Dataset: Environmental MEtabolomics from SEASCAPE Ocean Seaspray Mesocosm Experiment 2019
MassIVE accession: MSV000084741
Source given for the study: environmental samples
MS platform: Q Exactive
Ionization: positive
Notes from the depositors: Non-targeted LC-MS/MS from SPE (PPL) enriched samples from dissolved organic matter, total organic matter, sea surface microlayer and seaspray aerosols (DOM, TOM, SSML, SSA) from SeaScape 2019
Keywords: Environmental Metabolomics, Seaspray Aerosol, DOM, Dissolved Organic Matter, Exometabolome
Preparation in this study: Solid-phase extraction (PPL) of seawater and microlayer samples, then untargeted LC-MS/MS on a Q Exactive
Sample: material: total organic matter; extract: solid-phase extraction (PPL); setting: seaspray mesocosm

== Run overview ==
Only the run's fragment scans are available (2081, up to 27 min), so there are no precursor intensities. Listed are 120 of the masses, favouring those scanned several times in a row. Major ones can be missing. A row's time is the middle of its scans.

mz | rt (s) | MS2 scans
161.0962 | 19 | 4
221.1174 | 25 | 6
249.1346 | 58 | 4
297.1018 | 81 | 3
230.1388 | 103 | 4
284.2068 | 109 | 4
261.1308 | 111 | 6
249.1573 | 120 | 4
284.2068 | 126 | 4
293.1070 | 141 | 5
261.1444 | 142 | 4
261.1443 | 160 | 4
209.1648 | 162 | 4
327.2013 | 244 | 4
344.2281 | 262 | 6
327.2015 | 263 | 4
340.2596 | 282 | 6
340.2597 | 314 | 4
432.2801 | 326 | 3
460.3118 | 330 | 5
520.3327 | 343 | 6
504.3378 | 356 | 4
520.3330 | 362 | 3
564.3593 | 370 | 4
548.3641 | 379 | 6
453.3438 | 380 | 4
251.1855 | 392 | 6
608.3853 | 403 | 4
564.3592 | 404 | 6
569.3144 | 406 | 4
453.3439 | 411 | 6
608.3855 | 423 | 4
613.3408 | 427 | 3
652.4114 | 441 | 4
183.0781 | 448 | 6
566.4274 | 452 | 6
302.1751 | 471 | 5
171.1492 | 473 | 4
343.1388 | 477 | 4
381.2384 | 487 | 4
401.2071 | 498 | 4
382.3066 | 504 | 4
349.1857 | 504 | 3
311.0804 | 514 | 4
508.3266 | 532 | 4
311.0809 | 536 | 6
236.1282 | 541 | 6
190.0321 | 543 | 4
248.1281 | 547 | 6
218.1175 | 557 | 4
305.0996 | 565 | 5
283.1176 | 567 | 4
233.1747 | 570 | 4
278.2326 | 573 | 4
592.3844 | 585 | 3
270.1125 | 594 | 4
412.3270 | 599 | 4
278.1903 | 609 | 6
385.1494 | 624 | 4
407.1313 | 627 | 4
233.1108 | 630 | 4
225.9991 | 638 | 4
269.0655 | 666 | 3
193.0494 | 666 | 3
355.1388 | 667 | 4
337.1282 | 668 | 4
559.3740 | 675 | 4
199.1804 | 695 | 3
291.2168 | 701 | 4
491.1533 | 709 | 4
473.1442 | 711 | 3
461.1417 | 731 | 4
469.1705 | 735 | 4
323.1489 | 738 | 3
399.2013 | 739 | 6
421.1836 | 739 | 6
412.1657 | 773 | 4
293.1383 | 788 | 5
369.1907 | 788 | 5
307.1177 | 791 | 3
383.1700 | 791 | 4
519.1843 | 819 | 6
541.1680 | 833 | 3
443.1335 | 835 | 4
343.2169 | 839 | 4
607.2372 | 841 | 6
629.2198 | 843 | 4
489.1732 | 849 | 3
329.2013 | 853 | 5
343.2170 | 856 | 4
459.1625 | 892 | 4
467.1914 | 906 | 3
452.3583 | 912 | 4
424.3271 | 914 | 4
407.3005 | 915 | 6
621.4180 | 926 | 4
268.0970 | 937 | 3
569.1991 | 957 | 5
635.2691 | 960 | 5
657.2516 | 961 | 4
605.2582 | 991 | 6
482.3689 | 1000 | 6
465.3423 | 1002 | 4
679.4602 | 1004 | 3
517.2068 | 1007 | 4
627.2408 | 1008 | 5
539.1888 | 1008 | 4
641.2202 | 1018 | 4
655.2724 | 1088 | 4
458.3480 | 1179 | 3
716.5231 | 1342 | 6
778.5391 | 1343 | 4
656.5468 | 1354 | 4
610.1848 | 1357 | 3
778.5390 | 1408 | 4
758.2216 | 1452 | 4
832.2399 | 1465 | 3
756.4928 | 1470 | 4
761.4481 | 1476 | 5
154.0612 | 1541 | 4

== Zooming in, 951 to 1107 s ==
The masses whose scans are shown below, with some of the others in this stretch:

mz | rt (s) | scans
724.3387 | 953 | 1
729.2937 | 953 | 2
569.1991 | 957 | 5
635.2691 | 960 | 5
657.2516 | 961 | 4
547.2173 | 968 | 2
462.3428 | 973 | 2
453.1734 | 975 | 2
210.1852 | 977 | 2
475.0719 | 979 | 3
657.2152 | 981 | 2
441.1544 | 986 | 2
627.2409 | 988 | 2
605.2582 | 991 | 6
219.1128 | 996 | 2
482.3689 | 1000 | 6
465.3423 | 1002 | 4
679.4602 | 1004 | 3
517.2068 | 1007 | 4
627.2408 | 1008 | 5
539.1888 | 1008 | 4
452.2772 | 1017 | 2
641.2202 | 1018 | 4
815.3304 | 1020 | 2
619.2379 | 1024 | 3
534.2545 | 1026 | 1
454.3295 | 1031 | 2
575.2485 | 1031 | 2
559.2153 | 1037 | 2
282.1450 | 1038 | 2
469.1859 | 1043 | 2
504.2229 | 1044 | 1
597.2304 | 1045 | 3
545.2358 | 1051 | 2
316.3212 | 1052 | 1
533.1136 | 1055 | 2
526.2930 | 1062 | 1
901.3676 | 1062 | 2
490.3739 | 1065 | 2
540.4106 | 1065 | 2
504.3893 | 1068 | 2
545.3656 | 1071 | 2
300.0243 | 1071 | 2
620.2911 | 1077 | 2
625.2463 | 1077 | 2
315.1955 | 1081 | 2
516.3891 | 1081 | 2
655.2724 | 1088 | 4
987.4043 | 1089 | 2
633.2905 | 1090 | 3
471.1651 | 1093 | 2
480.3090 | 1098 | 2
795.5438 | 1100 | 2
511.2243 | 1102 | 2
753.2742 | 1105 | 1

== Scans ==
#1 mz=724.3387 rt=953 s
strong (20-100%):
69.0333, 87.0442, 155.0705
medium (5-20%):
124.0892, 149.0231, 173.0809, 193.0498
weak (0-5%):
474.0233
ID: C32H54NO17+; most likely C32H50O17 as [M+NH4]+. No structure assigned. Likely class: Carboxylic acids and derivatives.
Peaks:
  69.0333: C4H5O+
  87.0442: C4H7O2+
  149.0231: C8H5O3+
  155.0705: C8H11O3+
  173.0809: C8H13O4+
  193.0498: C10H9O4+
Structure candidates for C32H50O17 [M+NH4]+, most likely first:
  CC(O)CC(=O)OC(C)CC(=O)OC(C)CC(=O)OC(C)CC(=O)OC(C)CC(=O)OC(C)CC(=O)OC(C)CC(=O)OC(C)CC(=O)O (in silico) 0.23
  other 0.77

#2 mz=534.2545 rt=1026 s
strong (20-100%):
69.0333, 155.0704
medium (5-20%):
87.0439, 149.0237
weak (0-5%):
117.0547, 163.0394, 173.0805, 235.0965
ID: C24H40NO12+; most likely C24H36O12 as [M+NH4]+. No structure assigned. Likely class: Carboxylic acids and derivatives.
Peaks:
  69.0333: C4H5O+
  87.0439: C4H7O2+
  149.0237: C8H5O3+
  155.0704: C8H11O3+
Structure candidates for C24H36O12 [M+NH4]+, most likely first:
  CC1CC(=O)OC(C)CC(=O)OC(C)CC(=O)OC(C)CC(=O)OC(C)CC(=O)OC(C)CC(=O)O1 0.41
  other 0.59

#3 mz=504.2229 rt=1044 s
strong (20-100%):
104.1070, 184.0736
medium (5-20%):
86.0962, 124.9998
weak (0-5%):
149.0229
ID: Tentative composition C26H34NO9+. Another ion of the same compound would help confirm this.

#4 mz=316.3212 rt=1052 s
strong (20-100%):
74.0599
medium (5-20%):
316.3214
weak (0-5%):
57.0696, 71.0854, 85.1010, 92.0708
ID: Ion formula C19H42NO2+; adduct and structure open.
Peaks:
  74.0599: C3H8NO+
  85.1010: C6H13+
  316.3214: C19H42NO2+ (precursor)

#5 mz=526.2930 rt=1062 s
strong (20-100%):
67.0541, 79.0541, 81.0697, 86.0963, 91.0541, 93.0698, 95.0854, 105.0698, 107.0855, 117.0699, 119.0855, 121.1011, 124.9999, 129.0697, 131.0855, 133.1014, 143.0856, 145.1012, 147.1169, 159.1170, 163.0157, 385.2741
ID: Ion formula C27H45NO7P+; adduct and structure open. Likely class: Glycerophospholipids.
Peaks:
  67.0541: C5H7+
  79.0541: C6H7+
  81.0697: C6H9+
  86.0963: C5H12N+
  91.0541: C7H7+
  93.0698: C7H9+
  95.0854: C7H11+
  105.0698: C8H9+
  107.0855: C8H11+
  117.0699: C9H9+
  119.0855: C9H11+
  121.1011: C9H13+
  124.9999: C2H6O4P+
  129.0697: C10H9+
  131.0855: C10H11+
  133.1014: C10H13+
  143.0856: C11H11+
  145.1012: C11H13+
  147.1169: C11H15+
  159.1170: C12H15+
  163.0157: C5H8O4P+
  385.2741: C25H37O3+ (C2H8NO4P lost)

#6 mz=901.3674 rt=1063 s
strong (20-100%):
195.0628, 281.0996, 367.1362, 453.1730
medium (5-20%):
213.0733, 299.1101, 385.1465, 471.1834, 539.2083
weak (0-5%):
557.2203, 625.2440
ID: Likely CC(O)CC(=O)OC(C)CC(=O)OC(C)CC(=O)OC(C)CC(=O)OC(C)CC(=O)OC(C)CC(=O)OC(C)CC(=O)OC(C)CC(=O)OC(C)CC(=O)OC(C)CC(=O)O (C40H62O21, [M+Na]+). Likely class: Carboxylic acids and derivatives.
Peaks:
  195.0628: C8H12NaO4+
  213.0733: C8H14NaO5+
  281.0996: C12H18NaO6+
  299.1101: C12H20NaO7+
  367.1362: C16H24NaO8+
  385.1465: C16H26NaO9+
  453.1730: C20H30NaO10+
  471.1834: C20H32NaO11+
  539.2083: C24H36NaO12+
Structure candidates for C40H62O21 [M+Na]+, most likely first:
  CC(O)CC(=O)OC(C)CC(=O)OC(C)CC(=O)OC(C)CC(=O)OC(C)CC(=O)OC(C)CC(=O)OC(C)CC(=O)OC(C)CC(=O)OC(C)CC(=O)OC(C)CC(=O)O 0.77
  other 0.23

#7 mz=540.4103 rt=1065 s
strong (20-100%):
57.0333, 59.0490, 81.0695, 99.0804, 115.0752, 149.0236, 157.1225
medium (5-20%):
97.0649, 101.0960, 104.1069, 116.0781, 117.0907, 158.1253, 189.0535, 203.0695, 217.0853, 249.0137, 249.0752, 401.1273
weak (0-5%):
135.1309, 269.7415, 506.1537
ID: C27H58NO9+; most likely C27H54O9 as [M+NH4]+. No structure assigned. Likely class: Organooxygen compounds.
Peaks:
  57.0333: C3H5O+
  59.0490: C3H7O+
  81.0695: C6H9+
  97.0649: C6H9O+
  99.0804: C6H11O+
  101.0960: C6H13O+
  115.0752: C6H11O2+
  117.0907: C6H13O2+
  149.0236: C8H5O3+
  157.1225: C9H17O2+
  203.0695: C12H11O3+
  217.0853: C13H13O3+
Structure candidates for C27H54O9 [M+NH4]+, most likely first:
  C=CCOCC(C)OCC(C)OCC(C)OCC(C)OCC(C)OCC(C)OCC(C)OCC(C)O (in silico) 0.19
  C=CCOC(C)COC(C)COC(C)COC(C)COC(C)COC(C)COC(C)COC(C)CO (in silico) 0.03
  other 0.78

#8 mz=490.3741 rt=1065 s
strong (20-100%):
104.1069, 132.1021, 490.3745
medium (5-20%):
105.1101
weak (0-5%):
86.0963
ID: Likely LDGCC 16:0, CCCCCCCCCCCCCCCC(=O)OCC(O)COC(OCC[N+](C)(C)C)C(=O)[O-] or a close isomer (C26H51NO7, [M+H]+).
Peaks:
  104.1069: C5H14NO+
  132.1021: C6H14NO2+
  490.3745: C26H52NO7+ (precursor)

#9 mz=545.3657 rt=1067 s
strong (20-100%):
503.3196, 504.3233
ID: C27H54NaO9+; most likely C27H54O9 as [M+Na]+. No structure assigned. Likely class: Organooxygen compounds. Another ion of the same compound would help confirm this.
Peaks:
  503.3196: C24H48NaO9+ (C3H6 lost)

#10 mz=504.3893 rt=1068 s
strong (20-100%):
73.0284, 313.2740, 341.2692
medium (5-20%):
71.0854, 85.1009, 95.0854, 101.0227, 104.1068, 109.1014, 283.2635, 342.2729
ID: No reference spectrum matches. Candidate ion formulas, none certain: C27H54NO7+, score 0.88. If C27H54NO7+: assigned product ions: 341.2692 C20H37O4+, 313.2740 C19H37O3+, 283.2635 C18H35O2+, 109.1014 C8H13+, 101.0227 C4H5O3+, 95.0854 C7H11+, 85.1009 C6H13+, 73.0284 C3H5O2+, 71.0854 C5H11+.

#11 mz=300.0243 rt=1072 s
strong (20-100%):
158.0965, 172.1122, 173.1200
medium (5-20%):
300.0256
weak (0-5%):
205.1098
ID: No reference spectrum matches. No formula scored well.

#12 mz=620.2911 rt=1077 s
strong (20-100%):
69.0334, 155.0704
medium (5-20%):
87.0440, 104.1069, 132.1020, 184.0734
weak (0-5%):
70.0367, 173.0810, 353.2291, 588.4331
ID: Tentative composition C28H46NO14+.
Peaks:
  69.0334: C4H5O+
  87.0440: C4H7O2+
  155.0704: C8H11O3+

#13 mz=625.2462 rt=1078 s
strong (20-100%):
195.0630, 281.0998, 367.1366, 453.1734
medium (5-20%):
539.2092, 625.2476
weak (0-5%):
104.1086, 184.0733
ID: Tentatively CC1CC(=O)OC(C)CC(=O)OC(C)CC(=O)OC(C)CC(=O)OC(C)CC(=O)OC(C)CC(=O)OC(C)CC(=O)O1 (C28H42O14, [M+Na]+). Likely class: Carboxylic acids and derivatives.
Peaks:
  195.0630: C8H12NaO4+
  281.0998: C12H18NaO6+
  367.1366: C16H24NaO8+
  453.1734: C20H30NaO10+ (C8H12O4 lost)
  539.2092: C24H36NaO12+ (C4H6O2 lost)
  625.2476: C28H42NaO14+ (precursor)
Structure candidates for C28H42O14 [M+Na]+, most likely first:
  CC1CC(=O)OC(C)CC(=O)OC(C)CC(=O)OC(C)CC(=O)OC(C)CC(=O)OC(C)CC(=O)OC(C)CC(=O)O1 0.59
  CCC1OC(=O)C(CC)OC(=O)C(CC)OC(=O)C(CC)OC(=O)C(CC)OC(=O)C(CC)OC(=O)C(CC)OC1=O 0.06
  other 0.35

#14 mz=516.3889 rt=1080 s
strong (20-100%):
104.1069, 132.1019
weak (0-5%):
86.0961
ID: Tentatively LDGCC 18:1, CCCCCCCCC=CCCCCCCCC(=O)OCC(O)COC(OCC[N+](C)(C)C)C(=O)[O-] or a related isomer (C28H53NO7, [M+H]+).
Peaks:
  104.1069: C5H14NO+
  132.1019: C6H14NO2+

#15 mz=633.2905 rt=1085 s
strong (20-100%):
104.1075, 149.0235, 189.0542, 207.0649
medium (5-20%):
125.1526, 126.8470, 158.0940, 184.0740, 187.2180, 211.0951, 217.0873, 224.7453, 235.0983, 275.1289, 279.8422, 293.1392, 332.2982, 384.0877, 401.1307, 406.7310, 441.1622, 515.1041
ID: C33H45O12+; most likely C33H44O12 as [M+H]+. No structure assigned. Another ion of the same compound would help confirm this.
Peaks:
  149.0235: C8H5O3+
  189.0542: C11H9O3+
  207.0649: C11H11O4+
  293.1392: C16H21O5+

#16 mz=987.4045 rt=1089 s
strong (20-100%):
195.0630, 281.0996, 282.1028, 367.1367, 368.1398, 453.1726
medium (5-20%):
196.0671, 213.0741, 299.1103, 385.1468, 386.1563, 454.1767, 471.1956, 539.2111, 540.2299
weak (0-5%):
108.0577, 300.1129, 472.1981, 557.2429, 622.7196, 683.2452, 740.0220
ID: C44H68NaO23+; most likely C44H68O23 as [M+Na]+. No structure assigned. Likely class: Carboxylic acids and derivatives.
Peaks:
  195.0630: C8H12NaO4+
  213.0741: C8H14NaO5+
  281.0996: C12H18NaO6+
  299.1103: C12H20NaO7+
  367.1367: C16H24NaO8+
  368.1398: C25H20O3+•
  385.1468: C16H26NaO9+
  453.1726: C20H30NaO10+
  454.1767: C29H26O5+•
  471.1956: C33H27O3+
Structure candidates for C44H68O23 [M+Na]+, most likely first:
  CC(O)CC(=O)OC(C)CC(=O)OC(C)CC(=O)OC(C)CC(=O)OC(C)CC(=O)OC(C)CC(=O)OC(C)CC(=O)OC(C)CC(=O)OC(C)CC(=O)OC(C)CC(=O)OC(C)CC(=O)O (in silico) 0.22
  other 0.78

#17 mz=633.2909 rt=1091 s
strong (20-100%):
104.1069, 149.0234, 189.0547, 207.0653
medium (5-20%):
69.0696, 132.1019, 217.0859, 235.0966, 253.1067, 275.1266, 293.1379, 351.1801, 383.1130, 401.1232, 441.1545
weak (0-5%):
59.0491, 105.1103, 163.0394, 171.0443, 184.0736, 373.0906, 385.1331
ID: Tentative composition C33H45O12+.
Peaks:
  59.0491: C3H7O+
  69.0696: C5H9+
  149.0234: C8H5O3+
  163.0394: C9H7O3+
  189.0547: C11H9O3+
  207.0653: C11H11O4+
  217.0859: C13H13O3+
  235.0966: C13H15O4+
  253.1067: C13H17O5+
  293.1379: C16H21O5+
  351.1801: C19H27O6+
  383.1130: C21H19O7+
  401.1232: C21H21O8+
  441.1545: C24H25O8+ (C9H20O4 lost)

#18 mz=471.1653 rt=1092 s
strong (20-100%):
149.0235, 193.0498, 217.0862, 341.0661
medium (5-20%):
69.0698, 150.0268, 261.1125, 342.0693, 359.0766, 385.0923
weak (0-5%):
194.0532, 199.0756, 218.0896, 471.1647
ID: Tentative composition C25H27O9+. May be an in-source fragment.
Peaks:
  69.0698: C5H9+
  149.0235: C8H5O3+
  193.0498: C10H9O4+
  199.0756: C13H11O2+
  217.0862: C13H13O3+
  261.1125: C15H17O4+
  341.0661: C18H13O7+ (C7H14O2 lost)
  359.0766: C18H15O8+ (C7H12O lost)
  385.0923: C20H17O8+ (C5H10O lost)
  471.1647: C25H27O9+ (precursor)

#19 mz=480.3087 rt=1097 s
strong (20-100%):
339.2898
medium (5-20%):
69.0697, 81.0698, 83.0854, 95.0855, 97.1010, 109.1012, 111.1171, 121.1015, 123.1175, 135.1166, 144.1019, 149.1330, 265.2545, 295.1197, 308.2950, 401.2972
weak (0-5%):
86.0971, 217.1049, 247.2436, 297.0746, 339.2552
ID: Lipid: LPE 18:1 (C23H46NO7P, [M+H]+). The chain is known only by its carbons and double bonds.
Peaks:
  69.0697: C5H9+
  81.0698: C6H9+
  83.0854: C6H11+
  95.0855: C7H11+
  97.1010: C7H13+
  109.1012: C8H13+
  111.1171: C8H15+
  121.1015: C9H13+
  123.1175: C9H15+
  135.1166: C10H15+
  144.1019: C7H14NO2+
  149.1330: C11H17+
  308.2950: C20H38NO+ (C3H9O6P lost)
  339.2898: C21H39O3+ (C2H8NO4P lost)

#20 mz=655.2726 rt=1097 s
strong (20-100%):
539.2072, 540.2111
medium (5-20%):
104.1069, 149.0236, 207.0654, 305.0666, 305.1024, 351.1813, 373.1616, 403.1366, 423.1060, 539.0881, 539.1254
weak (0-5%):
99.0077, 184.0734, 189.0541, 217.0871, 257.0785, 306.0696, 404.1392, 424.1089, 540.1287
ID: This mass peaks at the same time as that of scan 15, and the two masses fit one molecule, C33H44O12, as [M+H]+ there and [M+Na]+ here. That would make the ion C33H44NaO12+.

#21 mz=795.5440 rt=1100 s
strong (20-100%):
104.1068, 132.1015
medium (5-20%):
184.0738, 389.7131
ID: Ion formula C39H80NaO14+; adduct and structure open. Another ion of the same compound would help confirm this.

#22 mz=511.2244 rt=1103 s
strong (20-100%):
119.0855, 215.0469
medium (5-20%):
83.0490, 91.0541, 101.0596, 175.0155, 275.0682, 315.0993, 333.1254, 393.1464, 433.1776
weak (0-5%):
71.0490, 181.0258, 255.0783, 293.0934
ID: Tentative composition C29H36O6P+.
Peaks:
  83.0490: C5H7O+
  91.0541: C7H7+
  101.0596: C5H9O2+
  119.0855: C9H11+
  175.0155: C6H8O4P+
  215.0469: C9H12O4P+
  275.0682: C11H16O6P+
  315.0993: C14H20O6P+ (C15H16 lost)
  333.1254: C18H22O4P+ (C11H14O2 lost)
  393.1464: C20H26O6P+ (C9H10 lost)
  433.1776: C23H30O6P+ (C6H6 lost)
Structure candidates for C29H35O6P [M+H]+, most likely first:
  CC(C)(c1ccccc1)c1ccc(OP2(=O)OCC(CO)(CO)CO2)c(C(C)(C)c2ccccc2)c1 (in silico) 0.10
  other 0.90

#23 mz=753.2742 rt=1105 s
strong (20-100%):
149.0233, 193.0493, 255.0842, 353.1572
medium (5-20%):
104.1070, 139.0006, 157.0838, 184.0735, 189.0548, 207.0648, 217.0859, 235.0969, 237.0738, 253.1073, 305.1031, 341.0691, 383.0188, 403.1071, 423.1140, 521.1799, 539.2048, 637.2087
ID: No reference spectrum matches. No formula scored well. Small ions: 104.1070 C5H14NO+.

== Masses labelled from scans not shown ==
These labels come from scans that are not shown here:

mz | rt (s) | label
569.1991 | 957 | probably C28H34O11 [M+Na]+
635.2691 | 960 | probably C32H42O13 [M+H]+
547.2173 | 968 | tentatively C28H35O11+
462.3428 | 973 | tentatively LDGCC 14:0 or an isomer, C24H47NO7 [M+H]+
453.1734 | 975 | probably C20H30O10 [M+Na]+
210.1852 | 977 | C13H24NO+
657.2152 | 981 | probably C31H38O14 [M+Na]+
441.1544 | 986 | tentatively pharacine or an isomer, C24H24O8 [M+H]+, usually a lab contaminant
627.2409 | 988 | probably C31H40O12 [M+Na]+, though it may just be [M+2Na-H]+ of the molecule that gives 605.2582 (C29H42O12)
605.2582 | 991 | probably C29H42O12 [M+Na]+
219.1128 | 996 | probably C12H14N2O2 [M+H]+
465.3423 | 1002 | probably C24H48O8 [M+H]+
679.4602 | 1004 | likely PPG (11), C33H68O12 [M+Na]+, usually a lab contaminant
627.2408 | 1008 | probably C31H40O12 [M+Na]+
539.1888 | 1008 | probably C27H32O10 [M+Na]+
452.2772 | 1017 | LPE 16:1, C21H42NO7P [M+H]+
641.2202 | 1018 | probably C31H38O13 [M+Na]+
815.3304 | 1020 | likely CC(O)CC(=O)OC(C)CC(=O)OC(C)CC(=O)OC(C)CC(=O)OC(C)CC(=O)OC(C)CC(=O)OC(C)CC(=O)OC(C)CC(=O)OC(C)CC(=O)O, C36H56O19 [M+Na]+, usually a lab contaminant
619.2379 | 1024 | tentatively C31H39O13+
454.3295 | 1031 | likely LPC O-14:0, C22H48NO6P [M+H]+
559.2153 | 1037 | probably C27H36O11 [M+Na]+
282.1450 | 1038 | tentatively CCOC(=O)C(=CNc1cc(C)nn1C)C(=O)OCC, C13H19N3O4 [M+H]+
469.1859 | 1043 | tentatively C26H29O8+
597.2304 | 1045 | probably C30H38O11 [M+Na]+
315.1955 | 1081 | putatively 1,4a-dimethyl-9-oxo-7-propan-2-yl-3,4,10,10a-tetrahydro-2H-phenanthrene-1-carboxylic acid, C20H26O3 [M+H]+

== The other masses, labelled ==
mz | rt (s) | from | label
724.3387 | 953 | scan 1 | probably C32H50O17 [M+NH4]+
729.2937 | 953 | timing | probably [M+Na]+ of the molecule that gives 724.3387 (C32H50O17)
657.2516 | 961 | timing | probably [M+Na]+ of the molecule that gives 635.2691 (C32H42O13)
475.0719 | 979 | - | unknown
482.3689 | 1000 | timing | probably [M+NH4]+ of the molecule that gives 465.3423 (C24H48O8)
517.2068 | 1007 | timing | probably [M+H]+ of the molecule that gives 539.1888 (C27H32O10)
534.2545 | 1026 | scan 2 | probably C24H36O12 [M+NH4]+
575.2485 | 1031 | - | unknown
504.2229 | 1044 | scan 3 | tentatively C26H34NO9+
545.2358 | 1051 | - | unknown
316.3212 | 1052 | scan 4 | C19H42NO2+
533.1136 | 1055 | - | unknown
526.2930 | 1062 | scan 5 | C27H45NO7P+
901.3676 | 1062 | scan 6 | likely CC(O)CC(=O)OC(C)CC(=O)OC(C)CC(=O)OC(C)CC(=O)OC(C)CC(=O)OC(C)CC(=O)OC(C)CC(=O)OC(C)CC(=O)OC(C)CC(=O)OC(C)CC(=O)O, C40H62O21 [M+Na]+
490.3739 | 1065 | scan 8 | likely LDGCC 16:0 or an isomer, C26H51NO7 [M+H]+
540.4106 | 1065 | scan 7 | probably C27H54O9 [M+NH4]+
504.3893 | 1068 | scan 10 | unknown
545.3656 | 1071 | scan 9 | probably C27H54O9 [M+Na]+
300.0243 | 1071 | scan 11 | unknown
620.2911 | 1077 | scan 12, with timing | probably [M+NH4]+ of the molecule that gives 625.2463 (C28H42O14), usually a lab contaminant
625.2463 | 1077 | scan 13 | tentatively CC1CC(=O)OC(C)CC(=O)OC(C)CC(=O)OC(C)CC(=O)OC(C)CC(=O)OC(C)CC(=O)OC(C)CC(=O)O1, C28H42O14 [M+Na]+, usually a lab contaminant
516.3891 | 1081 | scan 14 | tentatively LDGCC 18:1 or an isomer, C28H53NO7 [M+H]+
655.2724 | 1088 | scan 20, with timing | probably [M+Na]+ of the molecule that gives 633.2905 (C33H44O12)
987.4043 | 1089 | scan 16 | probably C44H68O23 [M+Na]+
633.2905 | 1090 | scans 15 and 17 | probably C33H44O12 [M+H]+
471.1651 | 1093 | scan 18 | tentatively C25H27O9+
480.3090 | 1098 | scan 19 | LPE 18:1, C23H46NO7P [M+H]+
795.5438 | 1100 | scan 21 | probably C39H80NaO14+
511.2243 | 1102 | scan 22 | tentatively C29H36O6P+
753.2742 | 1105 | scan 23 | unknown

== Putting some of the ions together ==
- At 953 s, 2 masses probably come from one molecule, C32H50O17: 724.3387 [M+NH4]+ and 729.2937 [M+Na]+.
- At 960 s, 2 masses probably come from one molecule, C32H42O13: 635.2691 [M+H]+ and 657.2516 [M+Na]+.
- At 1002 s, 2 masses probably come from one molecule, C24H48O8: 465.3423 [M+H]+ and 482.3689 [M+NH4]+.
- At 1008 s, 2 masses probably come from one molecule, C27H32O10: 539.1888 [M+Na]+ and 517.2068 [M+H]+.
- At 1077 s, 2 masses probably come from one molecule, tentatively CC1CC(=O)OC(C)CC(=O)OC(C)CC(=O)OC(C)CC(=O)OC(C)CC(=O)OC(C)CC(=O)OC(C)CC(=O)O1 (C28H42O14), usually a lab contaminant: 625.2463 [M+Na]+ and 620.2911 [M+NH4]+.
- At 1090 s, 2 masses probably come from one molecule, C33H44O12: 633.2905 [M+H]+ and 655.2724 [M+Na]+.